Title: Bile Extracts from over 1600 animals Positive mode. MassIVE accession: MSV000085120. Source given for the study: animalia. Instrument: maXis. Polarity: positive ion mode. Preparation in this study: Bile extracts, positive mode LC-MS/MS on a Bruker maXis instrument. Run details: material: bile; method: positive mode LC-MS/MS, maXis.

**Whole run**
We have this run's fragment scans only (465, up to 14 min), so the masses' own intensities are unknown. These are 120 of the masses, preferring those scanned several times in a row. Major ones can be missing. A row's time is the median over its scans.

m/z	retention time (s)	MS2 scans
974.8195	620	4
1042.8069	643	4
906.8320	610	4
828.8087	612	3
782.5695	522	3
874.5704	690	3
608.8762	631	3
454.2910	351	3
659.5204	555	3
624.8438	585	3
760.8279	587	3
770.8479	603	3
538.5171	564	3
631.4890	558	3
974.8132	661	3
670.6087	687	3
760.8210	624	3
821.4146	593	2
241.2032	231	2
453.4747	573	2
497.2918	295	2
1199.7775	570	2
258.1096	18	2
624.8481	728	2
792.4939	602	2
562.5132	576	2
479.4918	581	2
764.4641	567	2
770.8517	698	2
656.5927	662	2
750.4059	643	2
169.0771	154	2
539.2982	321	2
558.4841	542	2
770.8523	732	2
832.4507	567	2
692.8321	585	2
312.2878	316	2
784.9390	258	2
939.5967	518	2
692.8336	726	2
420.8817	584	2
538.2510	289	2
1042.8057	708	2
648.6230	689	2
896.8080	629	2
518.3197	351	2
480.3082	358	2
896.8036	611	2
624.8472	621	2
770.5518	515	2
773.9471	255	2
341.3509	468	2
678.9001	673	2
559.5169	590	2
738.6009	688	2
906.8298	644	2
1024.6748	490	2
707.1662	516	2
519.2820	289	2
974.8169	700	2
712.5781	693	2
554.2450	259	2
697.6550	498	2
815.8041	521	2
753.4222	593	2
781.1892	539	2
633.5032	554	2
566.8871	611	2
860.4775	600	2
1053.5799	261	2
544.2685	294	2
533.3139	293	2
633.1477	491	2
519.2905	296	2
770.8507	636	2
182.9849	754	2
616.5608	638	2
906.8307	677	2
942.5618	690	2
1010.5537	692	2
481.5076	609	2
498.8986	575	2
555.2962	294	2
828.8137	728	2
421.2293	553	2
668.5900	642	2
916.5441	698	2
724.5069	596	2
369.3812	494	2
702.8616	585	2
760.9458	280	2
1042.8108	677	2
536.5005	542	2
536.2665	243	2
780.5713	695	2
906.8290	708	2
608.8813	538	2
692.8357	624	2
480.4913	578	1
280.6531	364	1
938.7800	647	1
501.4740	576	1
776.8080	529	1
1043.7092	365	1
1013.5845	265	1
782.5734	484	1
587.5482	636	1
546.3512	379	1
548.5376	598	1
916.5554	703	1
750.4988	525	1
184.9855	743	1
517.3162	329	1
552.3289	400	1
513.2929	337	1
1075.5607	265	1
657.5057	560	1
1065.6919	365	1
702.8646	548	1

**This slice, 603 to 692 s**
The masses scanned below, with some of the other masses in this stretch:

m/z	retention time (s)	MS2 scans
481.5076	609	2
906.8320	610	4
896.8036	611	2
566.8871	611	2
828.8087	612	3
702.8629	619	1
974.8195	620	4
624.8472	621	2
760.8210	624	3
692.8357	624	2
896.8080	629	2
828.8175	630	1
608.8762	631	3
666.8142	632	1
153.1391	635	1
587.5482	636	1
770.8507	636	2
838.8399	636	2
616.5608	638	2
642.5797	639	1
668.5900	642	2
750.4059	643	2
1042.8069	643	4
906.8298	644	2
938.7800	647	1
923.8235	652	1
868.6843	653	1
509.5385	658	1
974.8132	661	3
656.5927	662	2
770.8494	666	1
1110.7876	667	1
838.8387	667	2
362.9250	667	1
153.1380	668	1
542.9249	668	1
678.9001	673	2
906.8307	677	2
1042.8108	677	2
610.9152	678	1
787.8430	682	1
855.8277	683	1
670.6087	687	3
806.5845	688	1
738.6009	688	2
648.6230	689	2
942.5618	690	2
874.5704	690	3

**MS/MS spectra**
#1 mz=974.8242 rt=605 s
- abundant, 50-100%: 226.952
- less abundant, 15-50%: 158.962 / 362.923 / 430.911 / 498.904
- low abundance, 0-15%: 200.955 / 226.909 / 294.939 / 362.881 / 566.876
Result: Best ion formula, uncertain: C63H108NO6+. A better scan would help confirm this. Much of the strong signal is not assigned to this ion.

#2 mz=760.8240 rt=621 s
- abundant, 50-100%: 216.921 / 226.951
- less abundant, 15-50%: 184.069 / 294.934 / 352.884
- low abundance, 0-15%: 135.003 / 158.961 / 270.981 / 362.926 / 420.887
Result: Likely salt cluster ion: C10H10O20ClNa12+. Estimated probability 0.53.

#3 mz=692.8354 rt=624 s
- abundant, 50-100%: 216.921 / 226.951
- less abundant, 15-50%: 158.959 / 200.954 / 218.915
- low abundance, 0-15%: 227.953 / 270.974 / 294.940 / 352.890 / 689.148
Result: Likely inorganic or metal-containing ion. Estimated probability 0.80.

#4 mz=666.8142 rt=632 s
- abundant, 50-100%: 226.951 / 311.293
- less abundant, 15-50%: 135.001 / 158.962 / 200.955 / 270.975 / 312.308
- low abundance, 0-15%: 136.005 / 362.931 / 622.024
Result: Likely inorganic or metal-containing ion. Estimated probability 0.80.

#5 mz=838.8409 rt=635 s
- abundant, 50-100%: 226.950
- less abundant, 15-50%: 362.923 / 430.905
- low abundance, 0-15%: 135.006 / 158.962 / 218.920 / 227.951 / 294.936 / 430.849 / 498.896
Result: Likely salt cluster ion. Estimated probability 0.89.

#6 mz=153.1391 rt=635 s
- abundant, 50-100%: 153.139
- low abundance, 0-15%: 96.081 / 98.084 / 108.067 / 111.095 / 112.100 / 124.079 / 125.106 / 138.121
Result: Composition C9H17N2+; not identified further.

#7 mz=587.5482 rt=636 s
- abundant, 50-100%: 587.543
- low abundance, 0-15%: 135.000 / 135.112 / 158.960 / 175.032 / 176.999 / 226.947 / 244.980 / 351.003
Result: Likely inorganic or metal-containing ion. A better scan would help confirm this. Estimated probability 0.78.

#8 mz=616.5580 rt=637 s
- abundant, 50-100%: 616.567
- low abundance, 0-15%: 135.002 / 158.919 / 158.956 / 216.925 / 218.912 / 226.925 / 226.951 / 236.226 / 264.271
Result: Best ion formula, uncertain: C40H74NO3+. A better scan would help confirm this.

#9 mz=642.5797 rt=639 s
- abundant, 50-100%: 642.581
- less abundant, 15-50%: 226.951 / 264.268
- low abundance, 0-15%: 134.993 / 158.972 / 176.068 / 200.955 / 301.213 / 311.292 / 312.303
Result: Best ion formula, uncertain: C42H76NO3+. A better scan would help confirm this.

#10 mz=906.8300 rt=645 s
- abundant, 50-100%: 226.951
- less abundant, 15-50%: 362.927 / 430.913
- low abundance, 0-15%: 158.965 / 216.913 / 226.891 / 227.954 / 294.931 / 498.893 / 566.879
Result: Likely salt cluster ion. A better scan would help confirm this. Estimated probability 0.88.

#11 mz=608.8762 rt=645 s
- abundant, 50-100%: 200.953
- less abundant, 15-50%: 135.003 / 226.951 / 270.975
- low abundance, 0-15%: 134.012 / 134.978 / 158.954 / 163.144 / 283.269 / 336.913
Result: Likely inorganic or metal-containing ion. Estimated probability 0.80.

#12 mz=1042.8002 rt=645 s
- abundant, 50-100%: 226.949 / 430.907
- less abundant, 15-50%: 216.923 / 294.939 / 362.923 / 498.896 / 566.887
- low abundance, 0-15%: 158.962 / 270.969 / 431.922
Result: Likely salt cluster ion. Estimated probability 0.94.

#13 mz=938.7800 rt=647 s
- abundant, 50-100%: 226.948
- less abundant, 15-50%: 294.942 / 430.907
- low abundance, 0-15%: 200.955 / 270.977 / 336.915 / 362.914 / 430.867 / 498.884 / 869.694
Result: Best ion formula, uncertain: C57H105NNaO7+. Another ion of the same compound would help confirm this. Much of the strong signal is not assigned to this ion.

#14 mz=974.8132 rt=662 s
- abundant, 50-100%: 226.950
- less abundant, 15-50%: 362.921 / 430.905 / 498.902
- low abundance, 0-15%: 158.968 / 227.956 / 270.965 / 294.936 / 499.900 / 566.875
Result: Best ion formula, uncertain: C63H108NO6+. A better scan would help confirm this. Much of the strong signal is not assigned to this ion.

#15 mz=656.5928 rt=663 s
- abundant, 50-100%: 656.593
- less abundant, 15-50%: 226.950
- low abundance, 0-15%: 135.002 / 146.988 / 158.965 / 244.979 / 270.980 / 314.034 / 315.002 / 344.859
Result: Best ion formula, uncertain: C41H79NNaO3+. Another ion of the same compound would help confirm this.

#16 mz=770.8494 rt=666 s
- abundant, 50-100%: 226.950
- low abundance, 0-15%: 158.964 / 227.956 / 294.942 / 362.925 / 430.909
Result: Likely salt cluster ion. Estimated probability 0.90.

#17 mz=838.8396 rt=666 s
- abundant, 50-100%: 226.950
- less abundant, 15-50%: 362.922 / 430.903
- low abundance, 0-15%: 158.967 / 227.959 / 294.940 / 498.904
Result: Likely salt cluster ion. Estimated probability 0.89.

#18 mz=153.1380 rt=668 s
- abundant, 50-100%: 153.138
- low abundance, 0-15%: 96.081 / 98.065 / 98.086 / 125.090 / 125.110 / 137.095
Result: Composition C9H17N2+; not identified further. A better scan would help confirm this.

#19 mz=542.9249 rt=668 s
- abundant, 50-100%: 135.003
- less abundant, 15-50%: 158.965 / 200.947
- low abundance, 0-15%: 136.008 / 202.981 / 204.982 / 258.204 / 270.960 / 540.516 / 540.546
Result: Likely inorganic or metal-containing ion. A better scan would help confirm this. Estimated probability 0.75.

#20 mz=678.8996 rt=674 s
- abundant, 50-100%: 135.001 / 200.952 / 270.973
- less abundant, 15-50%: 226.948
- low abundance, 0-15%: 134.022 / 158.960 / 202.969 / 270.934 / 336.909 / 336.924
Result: Likely inorganic or metal-containing ion. Estimated probability 0.80.

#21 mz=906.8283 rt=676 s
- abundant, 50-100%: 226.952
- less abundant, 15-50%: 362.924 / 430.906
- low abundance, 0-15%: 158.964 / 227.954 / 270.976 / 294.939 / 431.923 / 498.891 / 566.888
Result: Likely salt cluster ion. Estimated probability 0.90.

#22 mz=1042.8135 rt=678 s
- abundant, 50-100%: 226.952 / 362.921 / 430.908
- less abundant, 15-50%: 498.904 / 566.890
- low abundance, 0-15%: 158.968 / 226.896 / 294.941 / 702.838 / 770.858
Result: Likely salt cluster ion: C15H11O26F6Na14+. Estimated probability 0.94.

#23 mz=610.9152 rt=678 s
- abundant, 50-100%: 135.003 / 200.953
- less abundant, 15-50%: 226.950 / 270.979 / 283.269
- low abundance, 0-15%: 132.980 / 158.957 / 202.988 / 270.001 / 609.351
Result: Likely inorganic or metal-containing ion. A better scan would help confirm this. Estimated probability 0.78.

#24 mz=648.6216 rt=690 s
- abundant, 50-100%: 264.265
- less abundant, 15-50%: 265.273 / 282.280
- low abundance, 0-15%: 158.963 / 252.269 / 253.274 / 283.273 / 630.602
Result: Composition C42H82NO3+; not identified further. A better scan would help confirm this. Much of the strong signal is not assigned to this ion.

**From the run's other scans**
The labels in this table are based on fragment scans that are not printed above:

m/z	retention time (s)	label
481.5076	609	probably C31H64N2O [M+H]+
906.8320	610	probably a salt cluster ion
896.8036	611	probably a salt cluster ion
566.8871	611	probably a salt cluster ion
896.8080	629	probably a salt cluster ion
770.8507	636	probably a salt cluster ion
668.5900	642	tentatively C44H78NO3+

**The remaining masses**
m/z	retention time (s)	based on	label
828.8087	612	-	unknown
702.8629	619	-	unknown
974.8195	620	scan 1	tentatively C63H108NO6+ (the spectrum may be mixed)
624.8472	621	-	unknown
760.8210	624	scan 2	probably a salt cluster ion
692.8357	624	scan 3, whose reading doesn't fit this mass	unknown
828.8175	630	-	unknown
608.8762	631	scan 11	probably an inorganic or metal-containing ion
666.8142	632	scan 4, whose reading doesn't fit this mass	unknown
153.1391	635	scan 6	probably C9H17N2+
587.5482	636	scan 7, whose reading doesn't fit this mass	unknown
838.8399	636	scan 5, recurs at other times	probably a salt cluster ion (perhaps background, or a peak's tail)
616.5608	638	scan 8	tentatively C40H74NO3+
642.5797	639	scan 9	tentatively C42H76NO3+
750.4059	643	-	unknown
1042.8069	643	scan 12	probably a salt cluster ion
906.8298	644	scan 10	probably a salt cluster ion
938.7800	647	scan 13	tentatively C57H105NNaO7+ (the spectrum may be mixed)
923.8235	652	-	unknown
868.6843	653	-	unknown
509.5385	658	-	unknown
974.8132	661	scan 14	tentatively C63H108NO6+ (the spectrum may be mixed)
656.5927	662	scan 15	tentatively C41H79NNaO3+
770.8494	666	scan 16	probably a salt cluster ion
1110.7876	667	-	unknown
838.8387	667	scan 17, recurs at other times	probably a salt cluster ion (perhaps background, or a peak's tail)
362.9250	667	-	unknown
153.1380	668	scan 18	probably C9H17N2+
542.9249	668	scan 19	probably an inorganic or metal-containing ion
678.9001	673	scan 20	probably an inorganic or metal-containing ion
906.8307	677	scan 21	probably a salt cluster ion
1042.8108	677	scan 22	probably a salt cluster ion
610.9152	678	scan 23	probably an inorganic or metal-containing ion
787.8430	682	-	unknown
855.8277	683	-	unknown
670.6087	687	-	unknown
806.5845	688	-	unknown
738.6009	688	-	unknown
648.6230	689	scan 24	probably C42H82NO3+ (the spectrum may be mixed)
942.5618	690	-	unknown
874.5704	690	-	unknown